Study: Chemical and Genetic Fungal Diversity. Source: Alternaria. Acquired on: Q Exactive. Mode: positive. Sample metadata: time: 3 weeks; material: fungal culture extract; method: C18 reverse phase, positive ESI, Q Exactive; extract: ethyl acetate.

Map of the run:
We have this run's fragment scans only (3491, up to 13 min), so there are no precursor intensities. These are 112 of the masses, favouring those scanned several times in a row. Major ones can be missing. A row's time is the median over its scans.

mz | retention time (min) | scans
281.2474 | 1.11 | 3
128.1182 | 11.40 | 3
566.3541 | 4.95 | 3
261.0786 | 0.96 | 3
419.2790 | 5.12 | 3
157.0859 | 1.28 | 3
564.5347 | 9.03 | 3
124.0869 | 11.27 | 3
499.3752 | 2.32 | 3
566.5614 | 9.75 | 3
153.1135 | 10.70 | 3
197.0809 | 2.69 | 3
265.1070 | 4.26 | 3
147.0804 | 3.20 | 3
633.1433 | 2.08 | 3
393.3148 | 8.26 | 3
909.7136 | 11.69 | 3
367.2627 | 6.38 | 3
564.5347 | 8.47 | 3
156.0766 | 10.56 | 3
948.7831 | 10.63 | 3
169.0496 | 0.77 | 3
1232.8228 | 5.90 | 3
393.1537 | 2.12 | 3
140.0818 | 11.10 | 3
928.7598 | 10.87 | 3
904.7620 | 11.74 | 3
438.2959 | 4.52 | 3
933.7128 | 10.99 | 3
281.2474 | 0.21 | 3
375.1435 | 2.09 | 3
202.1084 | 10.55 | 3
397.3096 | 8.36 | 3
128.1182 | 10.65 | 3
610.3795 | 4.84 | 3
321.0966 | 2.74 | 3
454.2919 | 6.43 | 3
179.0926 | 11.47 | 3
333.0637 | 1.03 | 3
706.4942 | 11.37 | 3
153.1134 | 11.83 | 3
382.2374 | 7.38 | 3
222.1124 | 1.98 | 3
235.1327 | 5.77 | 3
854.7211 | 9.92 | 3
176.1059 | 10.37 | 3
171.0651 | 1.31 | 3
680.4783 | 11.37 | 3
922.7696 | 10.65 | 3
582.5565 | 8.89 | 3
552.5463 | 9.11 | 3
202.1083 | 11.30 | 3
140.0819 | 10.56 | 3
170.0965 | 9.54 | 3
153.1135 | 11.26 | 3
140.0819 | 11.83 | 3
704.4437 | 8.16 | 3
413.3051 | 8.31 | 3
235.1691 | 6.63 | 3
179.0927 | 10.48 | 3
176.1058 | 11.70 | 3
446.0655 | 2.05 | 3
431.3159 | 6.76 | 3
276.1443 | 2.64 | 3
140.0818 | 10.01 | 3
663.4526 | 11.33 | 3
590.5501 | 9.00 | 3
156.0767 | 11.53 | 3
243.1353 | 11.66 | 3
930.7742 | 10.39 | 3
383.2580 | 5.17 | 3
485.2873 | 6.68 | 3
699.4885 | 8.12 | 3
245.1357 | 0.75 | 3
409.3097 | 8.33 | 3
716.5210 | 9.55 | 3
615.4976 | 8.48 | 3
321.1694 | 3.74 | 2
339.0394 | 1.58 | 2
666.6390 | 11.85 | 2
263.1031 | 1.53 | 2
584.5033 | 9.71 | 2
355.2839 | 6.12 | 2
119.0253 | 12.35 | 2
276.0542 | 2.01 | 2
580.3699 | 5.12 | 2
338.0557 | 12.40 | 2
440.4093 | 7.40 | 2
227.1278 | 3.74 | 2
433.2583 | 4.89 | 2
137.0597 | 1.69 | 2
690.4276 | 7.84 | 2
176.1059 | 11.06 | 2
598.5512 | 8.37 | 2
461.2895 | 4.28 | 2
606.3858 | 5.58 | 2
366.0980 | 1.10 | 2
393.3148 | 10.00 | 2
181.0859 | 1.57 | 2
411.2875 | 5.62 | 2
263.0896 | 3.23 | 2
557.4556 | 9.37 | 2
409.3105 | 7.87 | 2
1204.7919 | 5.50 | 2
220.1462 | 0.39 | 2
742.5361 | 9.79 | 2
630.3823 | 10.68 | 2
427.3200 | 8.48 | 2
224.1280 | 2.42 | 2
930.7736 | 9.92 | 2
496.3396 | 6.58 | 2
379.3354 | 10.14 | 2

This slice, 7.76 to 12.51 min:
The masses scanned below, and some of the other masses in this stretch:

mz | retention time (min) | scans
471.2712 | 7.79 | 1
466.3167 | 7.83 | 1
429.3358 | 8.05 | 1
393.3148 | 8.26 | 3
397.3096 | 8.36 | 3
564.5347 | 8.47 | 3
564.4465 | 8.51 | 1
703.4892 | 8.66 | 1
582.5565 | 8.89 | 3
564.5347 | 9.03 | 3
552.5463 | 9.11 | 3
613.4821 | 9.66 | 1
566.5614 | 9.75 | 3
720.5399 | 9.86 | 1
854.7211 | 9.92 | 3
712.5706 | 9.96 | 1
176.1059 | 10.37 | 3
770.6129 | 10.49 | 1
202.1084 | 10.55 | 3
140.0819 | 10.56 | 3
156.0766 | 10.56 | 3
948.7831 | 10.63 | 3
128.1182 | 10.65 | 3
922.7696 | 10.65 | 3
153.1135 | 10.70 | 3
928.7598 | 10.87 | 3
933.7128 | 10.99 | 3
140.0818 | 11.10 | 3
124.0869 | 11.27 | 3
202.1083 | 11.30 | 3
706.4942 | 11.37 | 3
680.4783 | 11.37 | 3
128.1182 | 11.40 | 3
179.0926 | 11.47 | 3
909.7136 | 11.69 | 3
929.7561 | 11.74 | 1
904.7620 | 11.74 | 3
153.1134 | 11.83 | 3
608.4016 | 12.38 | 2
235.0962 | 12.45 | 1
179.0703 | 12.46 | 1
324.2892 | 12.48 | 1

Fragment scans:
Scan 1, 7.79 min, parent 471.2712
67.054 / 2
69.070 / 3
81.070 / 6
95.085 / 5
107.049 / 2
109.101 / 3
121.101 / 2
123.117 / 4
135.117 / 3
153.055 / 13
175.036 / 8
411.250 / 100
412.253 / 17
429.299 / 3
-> Likely formula C26H40O6 ([M+Na]+, ion C26H40NaO6+).
Assigned peaks: 411.250 C24H36NaO4+ (loss of C2H4O2) | 175.036 C8H8NaO3+ | 153.055 C8H9O3+ | 123.117 C9H15+ | 95.085 C7H11+ | 81.070 C6H9+

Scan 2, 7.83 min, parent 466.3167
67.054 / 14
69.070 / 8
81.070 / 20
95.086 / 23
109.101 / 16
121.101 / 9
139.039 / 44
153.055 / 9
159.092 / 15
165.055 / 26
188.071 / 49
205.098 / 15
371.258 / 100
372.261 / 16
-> Comes out with scan 1, and together they fit one molecule, C26H40O6, as [M+Na]+ there and [M+NH4]+ here. That would make the ion C26H44NO6+.
Assigned peaks: 371.258 C24H35O3+ | 188.071 C11H10NO2+ | 165.055 C9H9O3+ | 153.055 C8H9O3+ | 139.039 C7H7O3+ | 121.101 C9H13+ | 109.101 C8H13+ | 95.086 C7H11+ | 81.070 C6H9+ | 69.070 C5H9+ | 67.054 C5H7+

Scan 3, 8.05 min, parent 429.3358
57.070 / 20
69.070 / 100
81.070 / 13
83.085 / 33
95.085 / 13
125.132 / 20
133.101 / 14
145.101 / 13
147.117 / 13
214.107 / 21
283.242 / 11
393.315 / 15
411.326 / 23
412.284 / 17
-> The ion is C28H45O3+.
Structure candidates for C28H44O3 [M+H]+, most likely first: 0.06 Ergosterol peroxide, CC(C)C(C)C=CC(C)C1CCC2C1(C)CCC1C23C=CC2(CC(O)CCC12C)OO3 | 0.05 3beta,5alpha-dihydroxyergosta-7,22-dien-6-one, CC(C)C(C)C=CC(C)C1CCC2C3=CC(=O)C4(O)CC(O)CCC4(C)C3CCC21C | 0.89 other
Assigned peaks: 411.326 C28H43O2+ (loss of H2O) | 393.315 C28H41O+ (loss of 2 H2O) | 283.242 C21H31+ (loss of C7H14O3) | 147.117 C11H15+ | 145.101 C11H13+ | 133.101 C10H13+ | 125.132 C9H17+ | 95.085 C7H11+ | 83.085 C6H11+ | 81.070 C6H9+ | 69.070 C5H9+ | 57.070 C4H9+

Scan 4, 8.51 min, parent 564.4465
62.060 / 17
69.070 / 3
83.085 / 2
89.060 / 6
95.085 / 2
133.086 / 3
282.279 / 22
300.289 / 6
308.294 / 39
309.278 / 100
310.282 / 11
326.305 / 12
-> The ion is C30H62NO8+.
Assigned peaks: 326.305 C20H40NO2+ | 309.278 C20H37O2+ | 308.294 C20H38NO+ | 300.289 C18H38NO2+ | 282.279 C18H36NO+

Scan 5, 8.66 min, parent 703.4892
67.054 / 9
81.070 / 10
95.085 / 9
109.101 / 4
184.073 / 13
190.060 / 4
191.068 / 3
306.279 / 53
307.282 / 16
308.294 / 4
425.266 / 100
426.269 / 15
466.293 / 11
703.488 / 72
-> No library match. Formula: undetermined. Fragments with one fitting formula: 95.085 C7H11+, 81.070 C6H9+, 67.054 C5H7+.

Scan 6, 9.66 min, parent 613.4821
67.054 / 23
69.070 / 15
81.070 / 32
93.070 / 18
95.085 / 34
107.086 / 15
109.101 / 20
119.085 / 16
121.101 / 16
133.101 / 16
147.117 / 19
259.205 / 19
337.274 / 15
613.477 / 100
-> [M+H]+ of DG 36:6, C39H64O5; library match, given at the level the spectrum supports. Sum composition; the individual chains are not resolved.
Assigned peaks: 613.477 C39H65O5+ precursor | 259.205 C18H27O+ | 147.117 C11H15+ | 133.101 C10H13+ | 121.101 C9H13+ | 119.085 C9H11+ | 109.101 C8H13+ | 107.086 C8H11+ | 95.085 C7H11+ | 93.070 C7H9+ | 81.070 C6H9+ | 69.070 C5H9+ | 67.054 C5H7+

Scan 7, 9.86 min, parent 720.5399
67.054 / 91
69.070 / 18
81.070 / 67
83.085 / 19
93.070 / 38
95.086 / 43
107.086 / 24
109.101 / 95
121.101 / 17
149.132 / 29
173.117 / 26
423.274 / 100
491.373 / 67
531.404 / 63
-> Likely formula C42H70O8 ([M+NH4]+, ion C42H74NO8+).
Assigned peaks: 531.404 C33H55O5+ (loss of C9H19NO3) | 491.373 C30H51O5+ | 423.274 C24H39O6+ | 173.117 C9H17O3+ | 149.132 C11H17+ | 121.101 C9H13+ | 109.101 C8H13+ | 107.086 C8H11+ | 95.086 C7H11+ | 93.070 C7H9+ | 83.085 C6H11+ | 81.070 C6H9+ | 69.070 C5H9+ | 67.054 C5H7+

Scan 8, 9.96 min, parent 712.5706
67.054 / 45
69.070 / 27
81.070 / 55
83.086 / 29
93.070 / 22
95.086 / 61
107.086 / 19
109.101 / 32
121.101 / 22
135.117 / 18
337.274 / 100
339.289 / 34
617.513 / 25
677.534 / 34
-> Likely formula C41H74O8 ([M+NH4]+, ion C41H78NO8+).
Assigned peaks: 677.534 C41H73O7+ (loss of H2O + NH3) | 617.513 C39H69O5+ | 339.289 C21H39O3+ | 337.274 C21H37O3+ | 135.117 C10H15+ | 121.101 C9H13+ | 109.101 C8H13+ | 107.086 C8H11+ | 95.086 C7H11+ | 93.070 C7H9+ | 83.086 C6H11+ | 81.070 C6H9+ | 69.070 C5H9+ | 67.054 C5H7+

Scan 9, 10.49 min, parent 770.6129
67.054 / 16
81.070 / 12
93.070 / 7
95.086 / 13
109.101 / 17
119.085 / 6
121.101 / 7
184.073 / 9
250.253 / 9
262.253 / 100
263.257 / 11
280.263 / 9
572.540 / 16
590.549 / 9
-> A weak lead: HexCer 38:2;O3, C44H83NO9, [M+H]+.
Assigned peaks: 590.549 C38H72NO3+ (loss of C6H12O6) | 572.540 C38H70NO2+ (loss of C6H14O7) | 280.263 C18H34NO+ | 262.253 C18H32N+ | 250.253 C17H32N+ | 121.101 C9H13+ | 119.085 C9H11+ | 109.101 C8H13+ | 95.086 C7H11+ | 93.070 C7H9+ | 81.070 C6H9+ | 67.054 C5H7+

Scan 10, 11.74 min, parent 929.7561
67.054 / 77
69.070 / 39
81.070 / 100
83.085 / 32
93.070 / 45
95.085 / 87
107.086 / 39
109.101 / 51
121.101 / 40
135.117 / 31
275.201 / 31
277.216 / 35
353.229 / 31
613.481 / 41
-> Tentative composition C59H102NaO6+.
Assigned peaks: 353.229 C18H34NaO5+ | 277.216 C18H29O2+ | 275.201 C18H27O2+ | 135.117 C10H15+ | 121.101 C9H13+ | 109.101 C8H13+ | 107.086 C8H11+ | 95.085 C7H11+ | 93.070 C7H9+ | 83.085 C6H11+ | 81.070 C6H9+ | 69.070 C5H9+ | 67.054 C5H7+

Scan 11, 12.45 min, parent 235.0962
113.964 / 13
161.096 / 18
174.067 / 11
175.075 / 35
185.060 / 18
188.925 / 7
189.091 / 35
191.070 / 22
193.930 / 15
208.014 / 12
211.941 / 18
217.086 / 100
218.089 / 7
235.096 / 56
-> Likely formula C13H14O4 ([M+H]+, ion C13H15O4+).
Assigned peaks: 235.096 C13H15O4+ precursor | 217.086 C13H13O3+ (loss of H2O) | 191.070 C11H11O3+ (loss of C2H4O) | 189.091 C12H13O2+ (loss of CH2O2) | 185.060 C12H9O2+ | 175.075 C11H11O2+ (loss of C2H4O2) | 174.067 C11H10O2+• | 161.096 C11H13O+ (loss of C2H2O3)

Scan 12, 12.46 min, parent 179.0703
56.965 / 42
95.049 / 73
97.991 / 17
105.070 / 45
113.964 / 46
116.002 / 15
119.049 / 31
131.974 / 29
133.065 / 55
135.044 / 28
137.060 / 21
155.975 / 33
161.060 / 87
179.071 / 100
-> Likely formula C10H10O3 ([M+H]+, ion C10H11O3+).
Assigned peaks: 179.071 C10H11O3+ precursor | 161.060 C10H9O2+ (loss of H2O) | 137.060 C8H9O2+ (loss of C2H2O) | 135.044 C8H7O2+ (loss of C2H4O) | 133.065 C9H9O+ (loss of CH2O2) | 119.049 C8H7O+ (loss of C2H4O2) | 105.070 C8H9+ (loss of C2H2O3) | 95.049 C6H7O+ (loss of C4H4O2)

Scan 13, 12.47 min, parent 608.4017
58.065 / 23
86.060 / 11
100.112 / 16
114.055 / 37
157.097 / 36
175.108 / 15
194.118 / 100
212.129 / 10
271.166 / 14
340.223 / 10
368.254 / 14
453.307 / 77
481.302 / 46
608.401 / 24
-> Likely formula C31H53N5O7 ([M+H]+, ion C31H54N5O7+). Class: Peptidomimetics.
Structure candidates for C31H53N5O7 [M+H]+, most likely first: 0.07 CCC(C)C1NC(=O)C2CCCN2C(=O)C(C(C)CC)OC(=O)CCNC(=O)C(C)N(C)C(=O)C(C(C)CC)N(C)C1=O | 0.06 CCC(C)C1N=C(O)C2CCCN2C(=O)C(CC(C)C)OC(=O)CCN=C(O)C(C)N(C)C(=O)C(C(C)CC)N(C)C1=O | 0.87 other
Assigned peaks: 608.401 C31H54N5O7+ precursor | 481.302 C24H41N4O6+ (loss of C7H13NO) | 453.307 C23H41N4O5+ (loss of C8H13NO2) | 368.254 C19H34N3O4+ | 340.223 C17H30N3O4+ | 271.166 C13H23N2O4+ | 212.129 C11H18NO3+ | 194.118 C11H16NO2+ | 175.108 C7H15N2O3+ | 157.097 C7H13N2O2+ | 114.055 C5H8NO2+ | 100.112 C6H14N+ | 86.060 C4H8NO+ | 58.065 C3H8N+

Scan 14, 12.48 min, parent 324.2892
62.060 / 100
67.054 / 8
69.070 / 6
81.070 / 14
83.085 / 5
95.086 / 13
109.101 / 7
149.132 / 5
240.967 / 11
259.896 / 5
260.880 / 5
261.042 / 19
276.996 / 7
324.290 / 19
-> NAE 18:2, C20H37NO2, [M+H]+; N-acylethanolamine by its class-specific fragments.
Assigned peaks: 324.290 C20H38NO2+ precursor | 149.132 C11H17+ (loss of C9H21NO2) | 109.101 C8H13+ | 95.086 C7H11+ | 83.085 C6H11+ | 81.070 C6H9+ | 69.070 C5H9+ | 67.054 C5H7+ | 62.060 C2H8NO+

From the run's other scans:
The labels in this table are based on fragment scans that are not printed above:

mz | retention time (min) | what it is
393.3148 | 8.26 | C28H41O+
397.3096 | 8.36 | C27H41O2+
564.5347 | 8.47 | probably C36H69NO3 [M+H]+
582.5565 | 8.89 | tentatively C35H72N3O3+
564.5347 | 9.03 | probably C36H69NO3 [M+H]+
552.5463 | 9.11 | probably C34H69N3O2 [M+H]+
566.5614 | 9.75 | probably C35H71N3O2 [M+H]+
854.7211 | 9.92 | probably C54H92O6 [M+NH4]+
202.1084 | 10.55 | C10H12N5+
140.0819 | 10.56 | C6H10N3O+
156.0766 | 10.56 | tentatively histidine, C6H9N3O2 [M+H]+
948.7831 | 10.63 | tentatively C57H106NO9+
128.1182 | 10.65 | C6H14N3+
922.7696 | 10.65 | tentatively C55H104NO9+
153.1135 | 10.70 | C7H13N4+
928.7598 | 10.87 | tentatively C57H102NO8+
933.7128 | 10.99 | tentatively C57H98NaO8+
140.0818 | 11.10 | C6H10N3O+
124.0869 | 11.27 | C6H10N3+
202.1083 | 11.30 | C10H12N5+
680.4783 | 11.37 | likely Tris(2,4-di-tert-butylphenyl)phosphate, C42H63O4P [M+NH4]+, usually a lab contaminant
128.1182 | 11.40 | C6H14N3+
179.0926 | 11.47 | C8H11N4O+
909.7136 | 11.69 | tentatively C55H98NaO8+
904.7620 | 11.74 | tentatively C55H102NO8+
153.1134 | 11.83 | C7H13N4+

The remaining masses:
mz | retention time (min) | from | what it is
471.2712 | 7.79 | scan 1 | probably C26H40O6 [M+Na]+
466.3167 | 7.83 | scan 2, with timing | probably [M+NH4]+ of the molecule that gives 471.2712 (C26H40O6)
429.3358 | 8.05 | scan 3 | C28H45O3+
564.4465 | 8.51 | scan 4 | C30H62NO8+
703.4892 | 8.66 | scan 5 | unassigned
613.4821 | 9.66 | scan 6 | putatively DG 36:6, C39H64O5 [M+H]+
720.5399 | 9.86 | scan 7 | probably C42H70O8 [M+NH4]+
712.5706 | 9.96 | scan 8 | probably C41H74O8 [M+NH4]+
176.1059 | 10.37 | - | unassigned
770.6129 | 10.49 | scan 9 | tentatively HexCer 38:2;O3, C44H83NO9 [M+H]+
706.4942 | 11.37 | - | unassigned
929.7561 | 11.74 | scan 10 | tentatively C59H102NaO6+
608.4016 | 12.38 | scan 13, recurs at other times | probably C31H53N5O7 [M+H]+ (perhaps background, or a peak's tail)
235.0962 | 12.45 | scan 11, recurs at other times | probably C13H14O4 [M+H]+ (perhaps background, or a peak's tail)
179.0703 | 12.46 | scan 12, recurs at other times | probably C10H10O3 [M+H]+ (perhaps background, or a peak's tail)
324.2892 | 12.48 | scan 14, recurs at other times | NAE 18:2, C20H37NO2 [M+H]+ (perhaps background, or a peak's tail)

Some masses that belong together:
- At 7.79 min, 2 masses probably come from one molecule, C26H40O6: 471.2712 [M+Na]+ and 466.3167 [M+NH4]+.